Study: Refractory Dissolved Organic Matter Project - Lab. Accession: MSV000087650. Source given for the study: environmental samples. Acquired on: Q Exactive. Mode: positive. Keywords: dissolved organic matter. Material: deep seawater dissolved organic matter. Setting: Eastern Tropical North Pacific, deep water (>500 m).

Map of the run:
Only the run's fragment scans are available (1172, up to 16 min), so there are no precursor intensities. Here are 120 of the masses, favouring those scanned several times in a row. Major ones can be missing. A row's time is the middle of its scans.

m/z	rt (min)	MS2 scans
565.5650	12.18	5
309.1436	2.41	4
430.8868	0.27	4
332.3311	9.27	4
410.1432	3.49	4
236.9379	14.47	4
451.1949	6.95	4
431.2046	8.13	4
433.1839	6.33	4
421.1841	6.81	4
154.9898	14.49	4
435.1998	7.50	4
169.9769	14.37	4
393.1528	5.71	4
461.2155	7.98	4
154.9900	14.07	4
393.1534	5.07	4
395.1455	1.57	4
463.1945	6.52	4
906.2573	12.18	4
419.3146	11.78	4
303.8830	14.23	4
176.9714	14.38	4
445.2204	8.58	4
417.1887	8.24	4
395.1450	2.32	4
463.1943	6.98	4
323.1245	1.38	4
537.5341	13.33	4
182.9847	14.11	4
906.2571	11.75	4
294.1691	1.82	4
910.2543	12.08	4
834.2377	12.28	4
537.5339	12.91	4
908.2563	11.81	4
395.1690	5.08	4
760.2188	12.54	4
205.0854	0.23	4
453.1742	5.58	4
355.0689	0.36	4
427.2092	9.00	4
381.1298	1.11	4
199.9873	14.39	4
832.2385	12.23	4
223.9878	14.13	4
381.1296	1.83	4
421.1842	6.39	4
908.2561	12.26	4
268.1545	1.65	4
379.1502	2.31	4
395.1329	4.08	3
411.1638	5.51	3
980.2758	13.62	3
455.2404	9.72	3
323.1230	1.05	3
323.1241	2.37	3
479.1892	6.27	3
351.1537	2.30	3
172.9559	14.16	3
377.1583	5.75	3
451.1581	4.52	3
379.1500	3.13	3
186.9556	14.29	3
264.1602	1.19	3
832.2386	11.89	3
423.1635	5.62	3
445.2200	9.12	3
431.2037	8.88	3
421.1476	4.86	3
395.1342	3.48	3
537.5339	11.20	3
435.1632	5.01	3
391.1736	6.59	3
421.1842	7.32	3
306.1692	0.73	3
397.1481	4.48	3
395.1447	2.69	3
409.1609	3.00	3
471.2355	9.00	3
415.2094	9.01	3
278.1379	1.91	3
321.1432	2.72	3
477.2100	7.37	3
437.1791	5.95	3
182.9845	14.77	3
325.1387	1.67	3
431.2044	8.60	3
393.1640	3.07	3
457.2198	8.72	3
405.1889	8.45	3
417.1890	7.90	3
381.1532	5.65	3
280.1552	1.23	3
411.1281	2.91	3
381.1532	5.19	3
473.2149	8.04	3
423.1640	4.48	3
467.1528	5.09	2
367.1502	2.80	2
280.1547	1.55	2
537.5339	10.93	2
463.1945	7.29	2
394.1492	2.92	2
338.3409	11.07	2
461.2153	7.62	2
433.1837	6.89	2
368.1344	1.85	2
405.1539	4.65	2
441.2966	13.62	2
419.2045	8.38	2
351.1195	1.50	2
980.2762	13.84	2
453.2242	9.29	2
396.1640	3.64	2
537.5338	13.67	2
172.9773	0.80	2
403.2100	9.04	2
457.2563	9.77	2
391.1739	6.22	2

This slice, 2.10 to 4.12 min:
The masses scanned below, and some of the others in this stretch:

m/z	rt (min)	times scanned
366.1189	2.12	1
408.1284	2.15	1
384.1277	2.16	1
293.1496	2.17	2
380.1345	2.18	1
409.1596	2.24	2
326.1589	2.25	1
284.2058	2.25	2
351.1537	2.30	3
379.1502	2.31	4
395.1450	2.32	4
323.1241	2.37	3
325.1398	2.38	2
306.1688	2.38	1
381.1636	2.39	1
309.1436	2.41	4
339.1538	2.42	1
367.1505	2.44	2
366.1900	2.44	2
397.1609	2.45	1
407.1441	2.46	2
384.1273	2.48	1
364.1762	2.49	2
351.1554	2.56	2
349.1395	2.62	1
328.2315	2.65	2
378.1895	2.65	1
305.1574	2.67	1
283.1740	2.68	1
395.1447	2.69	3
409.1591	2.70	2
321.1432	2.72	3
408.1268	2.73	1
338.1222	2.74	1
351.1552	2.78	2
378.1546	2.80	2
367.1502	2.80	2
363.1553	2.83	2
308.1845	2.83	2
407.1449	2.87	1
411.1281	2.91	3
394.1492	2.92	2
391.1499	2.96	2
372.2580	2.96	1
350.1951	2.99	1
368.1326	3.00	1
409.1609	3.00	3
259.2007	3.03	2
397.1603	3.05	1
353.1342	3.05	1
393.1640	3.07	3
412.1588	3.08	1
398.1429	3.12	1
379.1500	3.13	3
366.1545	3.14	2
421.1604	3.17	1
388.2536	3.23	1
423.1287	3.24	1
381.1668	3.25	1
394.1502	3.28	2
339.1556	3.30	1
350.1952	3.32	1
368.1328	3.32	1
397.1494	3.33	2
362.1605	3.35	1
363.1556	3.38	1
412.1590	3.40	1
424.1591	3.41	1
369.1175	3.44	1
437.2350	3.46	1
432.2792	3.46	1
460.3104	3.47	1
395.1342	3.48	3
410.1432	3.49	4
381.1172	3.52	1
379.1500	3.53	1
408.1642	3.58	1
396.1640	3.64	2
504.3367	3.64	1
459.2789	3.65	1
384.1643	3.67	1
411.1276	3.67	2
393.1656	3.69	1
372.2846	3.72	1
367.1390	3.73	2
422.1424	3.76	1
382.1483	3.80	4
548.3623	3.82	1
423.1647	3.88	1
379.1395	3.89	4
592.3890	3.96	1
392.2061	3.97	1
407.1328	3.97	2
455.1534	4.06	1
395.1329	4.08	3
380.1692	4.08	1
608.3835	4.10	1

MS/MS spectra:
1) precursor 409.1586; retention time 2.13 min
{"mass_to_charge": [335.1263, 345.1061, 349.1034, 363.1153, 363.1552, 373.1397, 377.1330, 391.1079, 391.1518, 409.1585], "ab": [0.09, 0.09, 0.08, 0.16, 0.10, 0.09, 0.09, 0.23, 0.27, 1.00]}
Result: Neutral losses: C2H6O to 363.1153.

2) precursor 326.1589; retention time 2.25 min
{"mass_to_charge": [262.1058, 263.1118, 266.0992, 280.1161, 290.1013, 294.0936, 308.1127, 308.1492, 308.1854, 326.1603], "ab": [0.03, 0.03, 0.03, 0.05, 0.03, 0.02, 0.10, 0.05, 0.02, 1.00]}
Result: Ion C16H24NO6+, likely [M+H]+ of C16H23NO6; structure open.

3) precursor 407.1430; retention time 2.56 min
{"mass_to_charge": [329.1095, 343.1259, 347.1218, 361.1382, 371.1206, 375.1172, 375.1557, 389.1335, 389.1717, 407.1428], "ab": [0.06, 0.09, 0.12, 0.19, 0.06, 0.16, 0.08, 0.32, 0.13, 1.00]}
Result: Neutral losses: CH4O to 375.1172, 2 H2O to 371.1206, C2H4O2 to 347.1218, CH2O2 + H2O to 343.1259. Formula candidates: C19H23N2O8+, score 0.88. If right, neutral C19H22N2O8, [M+H]+. Assuming C19H23N2O8+: assigned ions: 389.1335 C19H21N2O7+, 375.1172 C18H19N2O7+, 371.1206 C19H19N2O6+, 361.1382 C18H21N2O6+, 347.1218 C17H19N2O6+, 343.1259 C18H19N2O5+.

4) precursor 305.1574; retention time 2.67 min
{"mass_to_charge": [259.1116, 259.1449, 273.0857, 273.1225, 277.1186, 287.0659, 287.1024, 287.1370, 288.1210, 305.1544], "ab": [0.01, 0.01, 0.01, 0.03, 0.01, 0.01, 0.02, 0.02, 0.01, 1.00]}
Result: Composition C12H26NaO7+; not identified further. This ion alone may not settle the call.

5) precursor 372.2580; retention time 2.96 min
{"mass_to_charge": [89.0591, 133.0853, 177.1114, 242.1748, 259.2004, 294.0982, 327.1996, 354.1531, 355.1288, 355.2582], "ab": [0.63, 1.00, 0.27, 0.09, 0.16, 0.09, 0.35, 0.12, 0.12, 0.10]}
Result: Ion C16H38NO8+, likely [M+NH4]+ of C16H34O8; structure open. This scan alone may not settle the call. Estimated probability 0.89.
Peak assignments:
  327.1996 C14H31O8+
  242.1748 C13H24NO3+
  177.1114 C8H17O4+
  133.0853 C6H13O3+
  89.0591 C4H9O2+
Possible structures for C16H34O8 [M+NH4]+ (probability):
  16% CCOCCOCCOCCOCCOCCOCCOCCO
  84% other

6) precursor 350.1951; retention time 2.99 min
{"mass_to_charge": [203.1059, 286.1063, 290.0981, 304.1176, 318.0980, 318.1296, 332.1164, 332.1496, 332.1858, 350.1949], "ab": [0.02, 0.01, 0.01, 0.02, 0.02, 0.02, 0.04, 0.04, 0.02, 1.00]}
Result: Unassigned.

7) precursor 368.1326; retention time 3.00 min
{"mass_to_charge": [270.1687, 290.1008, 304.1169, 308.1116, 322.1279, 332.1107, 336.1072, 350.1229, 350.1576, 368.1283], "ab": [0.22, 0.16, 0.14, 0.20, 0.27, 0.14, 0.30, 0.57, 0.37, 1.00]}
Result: Neutral losses: 2 H2O to 332.1107, C2H4O2 to 308.1116, CH2O2 + H2O to 304.1169.

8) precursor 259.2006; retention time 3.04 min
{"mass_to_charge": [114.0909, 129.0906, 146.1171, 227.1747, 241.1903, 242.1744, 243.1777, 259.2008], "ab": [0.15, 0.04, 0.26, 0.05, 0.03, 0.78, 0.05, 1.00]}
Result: Ion C13H27N2O3+, likely [M+H]+ of C13H26N2O3; structure open. Estimated probability 1.00.
Peak assignments:
  259.2008 precursor
  242.1744 C13H24NO3+
  227.1747 C12H23N2O2+
  146.1171 C7H16NO2+
  129.0906 C7H13O2+
  114.0909 C6H12NO+
Possible structures for C13H26N2O3 [M+H]+ (probability):
  21% methyl 6-(6-aminohexanoylamino)hexanoate, COC(=O)CCCCCNC(=O)CCCCCN (in silico)
  79% other

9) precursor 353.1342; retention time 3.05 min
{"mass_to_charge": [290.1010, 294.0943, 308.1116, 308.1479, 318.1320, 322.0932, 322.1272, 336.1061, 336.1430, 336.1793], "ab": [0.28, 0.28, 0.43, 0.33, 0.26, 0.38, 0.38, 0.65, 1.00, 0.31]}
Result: Tentative composition C16H21N2O7+. This scan alone may not settle the call.

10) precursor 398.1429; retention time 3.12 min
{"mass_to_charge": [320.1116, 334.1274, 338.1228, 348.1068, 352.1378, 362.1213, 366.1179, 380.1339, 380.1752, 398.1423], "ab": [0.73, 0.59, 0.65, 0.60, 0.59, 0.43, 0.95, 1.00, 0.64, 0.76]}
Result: C18H24NO9+ fits the precursor's mass; [M+H]+ of C18H23NO9. Structure not assigned.
Peak assignments:
  398.1423 precursor
  380.1339 C18H22NO8+
  366.1179 C17H20NO8+
  362.1213 C18H20NO7+
  352.1378 C17H22NO7+
  348.1068 C17H18NO7+
  338.1228 C16H20NO7+
  334.1274 C17H20NO6+
  320.1116 C16H18NO6+

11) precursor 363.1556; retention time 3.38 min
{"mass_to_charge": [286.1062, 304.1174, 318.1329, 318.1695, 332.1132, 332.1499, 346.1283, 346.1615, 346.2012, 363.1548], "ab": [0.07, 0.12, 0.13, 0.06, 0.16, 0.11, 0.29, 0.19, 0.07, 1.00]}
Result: Ion C19H19N6O2+, likely [M+H]+ of C19H18N6O2; structure open. Estimated probability 0.79.
Peak assignments:
  363.1548 precursor
  346.1283 C19H16N5O2+
  332.1132 C18H14N5O2+
  318.1329 C18H16N5O+
  304.1174 C17H14N5O+

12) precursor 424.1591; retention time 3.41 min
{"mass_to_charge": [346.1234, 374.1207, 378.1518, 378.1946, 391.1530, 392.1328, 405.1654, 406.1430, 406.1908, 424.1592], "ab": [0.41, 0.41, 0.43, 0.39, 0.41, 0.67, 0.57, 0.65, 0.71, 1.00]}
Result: Neutral losses: CH4O to 392.1328, CH2O2 to 378.1518.

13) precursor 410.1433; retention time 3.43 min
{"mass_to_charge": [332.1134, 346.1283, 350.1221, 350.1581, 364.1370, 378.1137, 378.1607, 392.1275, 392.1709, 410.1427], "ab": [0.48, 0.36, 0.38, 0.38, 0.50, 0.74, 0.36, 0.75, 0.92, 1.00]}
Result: Neutral losses: CH2O2 to 364.1370, C2H4O2 to 350.1221.

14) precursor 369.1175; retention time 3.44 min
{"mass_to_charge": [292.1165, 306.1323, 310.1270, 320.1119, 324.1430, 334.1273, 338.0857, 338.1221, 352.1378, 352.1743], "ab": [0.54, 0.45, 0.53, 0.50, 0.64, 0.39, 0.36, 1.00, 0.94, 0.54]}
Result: Tentative composition C17H21O9+. This scan alone may not settle the call.

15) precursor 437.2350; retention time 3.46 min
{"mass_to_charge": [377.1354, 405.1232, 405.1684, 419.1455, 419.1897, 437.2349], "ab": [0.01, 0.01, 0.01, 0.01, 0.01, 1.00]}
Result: Composition C18H38NaO10+; not identified further. This ion alone may not settle the call.

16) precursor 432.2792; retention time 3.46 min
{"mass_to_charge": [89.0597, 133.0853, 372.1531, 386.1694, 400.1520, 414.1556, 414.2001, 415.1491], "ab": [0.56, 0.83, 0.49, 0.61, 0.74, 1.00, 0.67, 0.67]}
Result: Composition C18H42NO10+; not identified further. This scan alone may not settle the call.

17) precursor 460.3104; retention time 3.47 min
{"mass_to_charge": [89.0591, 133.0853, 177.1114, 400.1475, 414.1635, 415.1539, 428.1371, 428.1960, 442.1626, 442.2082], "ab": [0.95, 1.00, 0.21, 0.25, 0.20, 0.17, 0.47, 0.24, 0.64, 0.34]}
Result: Tentative composition C20H46NO10+. This scan alone may not settle the call.

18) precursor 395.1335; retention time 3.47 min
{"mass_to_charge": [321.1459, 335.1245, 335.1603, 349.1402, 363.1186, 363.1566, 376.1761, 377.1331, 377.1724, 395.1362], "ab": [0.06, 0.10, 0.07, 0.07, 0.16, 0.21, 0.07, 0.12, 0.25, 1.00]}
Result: Tentative composition C19H23O9+. This scan alone may not settle the call.

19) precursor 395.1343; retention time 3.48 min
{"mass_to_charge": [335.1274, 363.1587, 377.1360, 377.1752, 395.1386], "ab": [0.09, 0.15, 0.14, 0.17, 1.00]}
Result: Tentative composition C19H23O9+. This scan alone may not settle the call.

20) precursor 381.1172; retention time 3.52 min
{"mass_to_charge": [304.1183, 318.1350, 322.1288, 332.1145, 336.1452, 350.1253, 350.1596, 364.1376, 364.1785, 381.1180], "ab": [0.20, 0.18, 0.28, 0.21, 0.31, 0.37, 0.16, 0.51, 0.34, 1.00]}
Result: Reads as metal adduct ion. Estimated probability 0.55.

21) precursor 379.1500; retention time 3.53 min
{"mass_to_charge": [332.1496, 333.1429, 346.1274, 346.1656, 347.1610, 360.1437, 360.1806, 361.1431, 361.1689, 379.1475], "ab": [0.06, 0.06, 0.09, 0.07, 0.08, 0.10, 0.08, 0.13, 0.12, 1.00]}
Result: Tentative composition C21H24NaO5+. This scan alone may not settle the call.

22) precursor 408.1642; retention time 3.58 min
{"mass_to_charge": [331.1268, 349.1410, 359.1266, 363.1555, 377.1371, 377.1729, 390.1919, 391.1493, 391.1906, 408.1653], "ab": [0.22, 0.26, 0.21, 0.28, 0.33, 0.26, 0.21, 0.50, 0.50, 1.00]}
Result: Unassigned.

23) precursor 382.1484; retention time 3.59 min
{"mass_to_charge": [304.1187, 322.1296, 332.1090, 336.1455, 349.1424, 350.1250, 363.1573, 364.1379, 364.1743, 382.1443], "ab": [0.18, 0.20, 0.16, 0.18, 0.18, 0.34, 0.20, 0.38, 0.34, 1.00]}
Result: Neutral losses: H2O to 364.1379.

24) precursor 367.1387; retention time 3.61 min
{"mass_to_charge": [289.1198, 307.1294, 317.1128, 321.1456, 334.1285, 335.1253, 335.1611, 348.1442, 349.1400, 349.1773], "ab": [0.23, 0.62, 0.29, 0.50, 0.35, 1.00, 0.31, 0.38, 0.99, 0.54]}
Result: Reads as metal adduct ion. Estimated probability 0.51.

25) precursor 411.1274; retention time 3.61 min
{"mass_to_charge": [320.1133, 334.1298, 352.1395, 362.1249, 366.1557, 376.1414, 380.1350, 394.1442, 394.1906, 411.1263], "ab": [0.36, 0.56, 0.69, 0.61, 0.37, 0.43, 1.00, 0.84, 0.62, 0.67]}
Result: Tentative composition C19H23O10+. This scan alone may not settle the call. Much of the strong signal is not assigned to this ion.

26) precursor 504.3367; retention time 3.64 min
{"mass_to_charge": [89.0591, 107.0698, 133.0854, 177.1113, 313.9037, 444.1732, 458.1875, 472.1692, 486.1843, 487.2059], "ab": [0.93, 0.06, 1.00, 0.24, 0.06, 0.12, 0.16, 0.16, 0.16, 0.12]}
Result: Ion C22H50NO11+, likely [M+NH4]+ of C22H46O11; structure open. This scan alone may not settle the call. Estimated probability 0.80.
Peak assignments:
  177.1113 C8H17O4+
  133.0854 C6H13O3+
  107.0698 C4H11O3+
  89.0591 C4H9O2+
Possible structures for C22H46O11 [M+NH4]+ (probability):
  7% CCOCCOCCOCCOCCOCCOCCOCCOCCOCCOCCO
  5% OCCOCCOCCOCCOCCCCOCCOCCOCCOCCOCCO
  88% other

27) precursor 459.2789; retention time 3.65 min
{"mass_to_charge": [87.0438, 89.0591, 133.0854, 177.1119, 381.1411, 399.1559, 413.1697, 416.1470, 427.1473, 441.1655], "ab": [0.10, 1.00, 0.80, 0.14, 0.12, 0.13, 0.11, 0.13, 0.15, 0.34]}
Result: Likely decaethylene glycol, OCCOCCOCCOCCOCCOCCOCCOCCOCCOCCO (C20H42O11, [M+H]+). Estimated probability 0.83.
Peak assignments:
  177.1119 C8H17O4+ (*CCOCCOCCOCCO)
  133.0854 C6H13O3+ (*CCOCCOCCO)
  89.0591 C4H9O2+ (*CCOCCO)
  87.0438 C4H7O2+
Possible structures for C20H42O11 [M+H]+ (probability):
  83% decaethylene glycol, OCCOCCOCCOCCOCCOCCOCCOCCOCCOCCO
  17% other

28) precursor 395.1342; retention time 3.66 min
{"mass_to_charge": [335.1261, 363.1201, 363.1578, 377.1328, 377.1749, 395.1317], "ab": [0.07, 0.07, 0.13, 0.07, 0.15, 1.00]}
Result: Tentative composition C19H23O9+. This scan alone may not settle the call.

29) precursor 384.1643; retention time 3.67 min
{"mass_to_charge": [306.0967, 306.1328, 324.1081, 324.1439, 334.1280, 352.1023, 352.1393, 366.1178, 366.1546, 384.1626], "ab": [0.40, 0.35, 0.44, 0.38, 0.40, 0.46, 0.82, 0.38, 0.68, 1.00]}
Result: Tentative composition C18H26NO8+.

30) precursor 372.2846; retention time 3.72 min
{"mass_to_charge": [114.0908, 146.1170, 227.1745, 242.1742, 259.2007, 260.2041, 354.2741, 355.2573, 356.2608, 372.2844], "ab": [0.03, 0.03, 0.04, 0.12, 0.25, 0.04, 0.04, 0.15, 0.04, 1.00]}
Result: Ion C19H38N3O4+, likely [M+H]+ of C19H37N3O4; structure open. Estimated probability 0.99.
Peak assignments:
  372.2844 precursor
  355.2573 C19H35N2O4+
  354.2741 C19H36N3O3+
  259.2007 C13H27N2O3+
  242.1742 C13H24NO3+
  227.1745 C12H23N2O2+
  146.1170 C7H16NO2+
  114.0908 C6H12NO+
Possible structures for C19H37N3O4 [M+H]+ (probability):
  21% COC(=O)CCCCCNC(=O)CCCCCNC(=O)CCCCCN (in silico)
  79% other

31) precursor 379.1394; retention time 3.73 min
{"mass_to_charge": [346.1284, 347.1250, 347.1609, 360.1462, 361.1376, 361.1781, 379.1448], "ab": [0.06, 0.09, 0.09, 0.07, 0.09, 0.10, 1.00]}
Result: Tentative composition C19H23O8+. This scan alone may not settle the call.

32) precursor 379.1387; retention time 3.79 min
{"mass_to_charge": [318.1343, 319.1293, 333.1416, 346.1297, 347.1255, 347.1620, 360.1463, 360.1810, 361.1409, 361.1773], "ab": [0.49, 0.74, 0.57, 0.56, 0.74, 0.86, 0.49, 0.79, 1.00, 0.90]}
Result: Tentative composition C19H23O8+. This scan alone may not settle the call.

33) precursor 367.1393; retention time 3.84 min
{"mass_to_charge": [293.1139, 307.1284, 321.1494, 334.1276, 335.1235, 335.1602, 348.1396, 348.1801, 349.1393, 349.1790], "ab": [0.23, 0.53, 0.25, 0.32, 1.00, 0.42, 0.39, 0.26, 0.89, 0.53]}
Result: Reads as metal adduct ion. Estimated probability 0.51.

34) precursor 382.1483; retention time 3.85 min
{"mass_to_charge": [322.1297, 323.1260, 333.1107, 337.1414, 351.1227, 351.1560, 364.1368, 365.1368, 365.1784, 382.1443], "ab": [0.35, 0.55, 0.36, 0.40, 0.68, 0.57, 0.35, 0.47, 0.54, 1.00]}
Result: Neutral losses: H2O to 364.1368.

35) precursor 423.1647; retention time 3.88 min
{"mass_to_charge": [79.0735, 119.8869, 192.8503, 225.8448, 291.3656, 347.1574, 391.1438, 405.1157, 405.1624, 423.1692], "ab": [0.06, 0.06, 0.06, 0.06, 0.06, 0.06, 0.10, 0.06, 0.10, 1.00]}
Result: Tentative composition C21H27O9+. This spectrum alone may not be enough to confirm it.

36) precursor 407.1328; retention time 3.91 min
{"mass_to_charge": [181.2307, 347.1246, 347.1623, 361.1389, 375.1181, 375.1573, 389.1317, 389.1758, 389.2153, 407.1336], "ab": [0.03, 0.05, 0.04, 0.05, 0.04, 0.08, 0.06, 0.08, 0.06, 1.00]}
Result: Tentative composition C20H23O9+. This ion alone may not settle the call.

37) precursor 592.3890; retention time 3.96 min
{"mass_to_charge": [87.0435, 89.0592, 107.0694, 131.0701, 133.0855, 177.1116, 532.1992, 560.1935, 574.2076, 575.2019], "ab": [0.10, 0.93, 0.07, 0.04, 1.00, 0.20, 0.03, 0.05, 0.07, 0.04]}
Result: Ion C26H58NO13+, likely [M+NH4]+ of C26H54O13; structure open. Estimated probability 0.74. Class: Organooxygen compounds.
Peak assignments:
  177.1116 C8H17O4+
  133.0855 C6H13O3+
  131.0701 C6H11O3+
  107.0694 C4H11O3+
  89.0592 C4H9O2+
  87.0435 C4H7O2+
Possible structures for C26H54O13 [M+NH4]+ (probability):
  43% CCOCCOCCOCCOCCOCCOCCOCCOCCOCCOCCOCCOCCO
  5% OCCOCCOCCOCCOCCOCCCCOCCOCCOCCOCCOCCOCCO
  52% other

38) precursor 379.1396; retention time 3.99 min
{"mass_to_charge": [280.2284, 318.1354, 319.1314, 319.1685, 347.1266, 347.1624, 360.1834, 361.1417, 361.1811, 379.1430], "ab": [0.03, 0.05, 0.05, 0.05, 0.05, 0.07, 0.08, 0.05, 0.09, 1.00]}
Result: Tentative composition C19H23O8+. This scan alone may not settle the call.

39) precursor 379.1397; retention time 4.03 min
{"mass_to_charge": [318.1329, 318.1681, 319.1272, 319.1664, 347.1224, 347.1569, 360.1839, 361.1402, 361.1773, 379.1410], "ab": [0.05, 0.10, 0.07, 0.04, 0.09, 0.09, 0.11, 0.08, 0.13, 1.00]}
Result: Composition C19H23O8+; not identified further. This scan alone may not settle the call.

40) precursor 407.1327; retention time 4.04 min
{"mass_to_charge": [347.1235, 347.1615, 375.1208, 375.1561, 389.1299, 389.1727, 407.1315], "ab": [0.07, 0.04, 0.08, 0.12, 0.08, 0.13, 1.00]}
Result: Tentative composition C20H23O9+. This scan alone may not settle the call.

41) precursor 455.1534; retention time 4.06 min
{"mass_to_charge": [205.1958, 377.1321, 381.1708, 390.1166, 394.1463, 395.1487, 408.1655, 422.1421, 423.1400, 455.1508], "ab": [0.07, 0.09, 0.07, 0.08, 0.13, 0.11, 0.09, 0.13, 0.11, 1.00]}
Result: Tentative composition C21H27O11+. This ion alone may not settle the call.

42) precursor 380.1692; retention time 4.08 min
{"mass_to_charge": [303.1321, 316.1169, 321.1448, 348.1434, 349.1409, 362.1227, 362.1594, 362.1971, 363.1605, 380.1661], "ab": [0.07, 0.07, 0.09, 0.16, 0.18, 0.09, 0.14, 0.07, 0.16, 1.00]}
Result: Neutral losses: CH4O to 348.1434.

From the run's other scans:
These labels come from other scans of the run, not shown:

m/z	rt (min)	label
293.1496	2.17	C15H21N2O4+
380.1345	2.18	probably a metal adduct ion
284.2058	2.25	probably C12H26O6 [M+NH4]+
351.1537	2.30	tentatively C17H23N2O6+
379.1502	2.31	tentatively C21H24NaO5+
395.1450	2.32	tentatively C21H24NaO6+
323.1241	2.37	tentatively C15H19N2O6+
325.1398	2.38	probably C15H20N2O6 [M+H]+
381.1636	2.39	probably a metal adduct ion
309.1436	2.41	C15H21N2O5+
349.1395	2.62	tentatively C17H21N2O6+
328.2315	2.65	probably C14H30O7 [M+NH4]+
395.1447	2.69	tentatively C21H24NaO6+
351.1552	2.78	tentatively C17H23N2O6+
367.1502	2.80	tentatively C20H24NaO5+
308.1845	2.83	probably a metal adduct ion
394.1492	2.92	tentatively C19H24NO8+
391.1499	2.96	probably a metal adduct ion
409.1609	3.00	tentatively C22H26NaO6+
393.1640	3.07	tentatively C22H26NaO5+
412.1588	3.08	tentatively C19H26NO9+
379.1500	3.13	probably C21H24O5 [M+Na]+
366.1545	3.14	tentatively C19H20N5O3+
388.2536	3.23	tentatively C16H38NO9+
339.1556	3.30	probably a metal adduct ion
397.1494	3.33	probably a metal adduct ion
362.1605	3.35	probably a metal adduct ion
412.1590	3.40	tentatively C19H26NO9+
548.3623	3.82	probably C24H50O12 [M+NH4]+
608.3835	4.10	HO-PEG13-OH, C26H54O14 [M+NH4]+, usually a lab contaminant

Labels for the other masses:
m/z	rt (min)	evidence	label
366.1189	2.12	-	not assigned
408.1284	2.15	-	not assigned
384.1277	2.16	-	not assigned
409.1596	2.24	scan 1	not assigned
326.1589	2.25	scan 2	probably C16H23NO6 [M+H]+
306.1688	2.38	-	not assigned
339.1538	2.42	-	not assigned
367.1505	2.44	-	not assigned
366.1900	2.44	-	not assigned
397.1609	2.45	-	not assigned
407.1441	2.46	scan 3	not assigned
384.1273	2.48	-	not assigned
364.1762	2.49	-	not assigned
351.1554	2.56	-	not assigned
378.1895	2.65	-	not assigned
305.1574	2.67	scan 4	probably C12H26NaO7+
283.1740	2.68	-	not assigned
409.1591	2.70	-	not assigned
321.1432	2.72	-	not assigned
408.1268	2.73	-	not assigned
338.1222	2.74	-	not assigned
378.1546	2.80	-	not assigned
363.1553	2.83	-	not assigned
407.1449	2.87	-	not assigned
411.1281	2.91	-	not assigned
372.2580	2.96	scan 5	probably C16H34O8 [M+NH4]+
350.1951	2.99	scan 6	not assigned
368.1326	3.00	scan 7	not assigned
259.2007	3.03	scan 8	probably C13H26N2O3 [M+H]+
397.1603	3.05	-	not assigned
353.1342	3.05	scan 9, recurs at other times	tentatively C16H21N2O7+ (perhaps background, or a peak's tail)
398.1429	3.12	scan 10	probably C18H23NO9 [M+H]+
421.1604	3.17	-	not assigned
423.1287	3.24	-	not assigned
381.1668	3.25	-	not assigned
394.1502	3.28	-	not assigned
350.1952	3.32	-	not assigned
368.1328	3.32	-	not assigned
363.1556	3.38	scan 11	probably C19H18N6O2 [M+H]+
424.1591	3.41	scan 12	not assigned
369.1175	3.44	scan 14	tentatively C17H21O9+
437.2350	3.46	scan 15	probably C18H38NaO10+
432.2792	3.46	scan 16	probably C18H42NO10+
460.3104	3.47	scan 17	tentatively C20H46NO10+
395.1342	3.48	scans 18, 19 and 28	tentatively C19H23O9+
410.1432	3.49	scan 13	not assigned
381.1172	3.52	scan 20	probably a metal adduct ion
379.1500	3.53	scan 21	tentatively C21H24NaO5+
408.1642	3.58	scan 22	not assigned
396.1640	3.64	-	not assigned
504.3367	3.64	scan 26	probably C22H46O11 [M+NH4]+
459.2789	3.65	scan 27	likely decaethylene glycol, C20H42O11 [M+H]+, usually a lab contaminant
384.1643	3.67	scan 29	tentatively C18H26NO8+
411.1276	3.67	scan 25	tentatively C19H23O10+ (the spectrum may be mixed)
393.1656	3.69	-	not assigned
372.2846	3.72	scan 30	probably C19H37N3O4 [M+H]+
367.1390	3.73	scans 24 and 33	probably a metal adduct ion
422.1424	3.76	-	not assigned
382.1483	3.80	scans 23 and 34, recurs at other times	not assigned (perhaps background, or a peak's tail)
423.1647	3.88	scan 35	tentatively C21H27O9+
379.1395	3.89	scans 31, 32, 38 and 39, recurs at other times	tentatively C19H23O8+ (perhaps background, or a peak's tail)
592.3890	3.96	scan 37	probably C26H54O13 [M+NH4]+
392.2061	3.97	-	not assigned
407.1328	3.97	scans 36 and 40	tentatively C20H23O9+
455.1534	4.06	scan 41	tentatively C21H27O11+
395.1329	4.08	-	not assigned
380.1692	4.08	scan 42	not assigned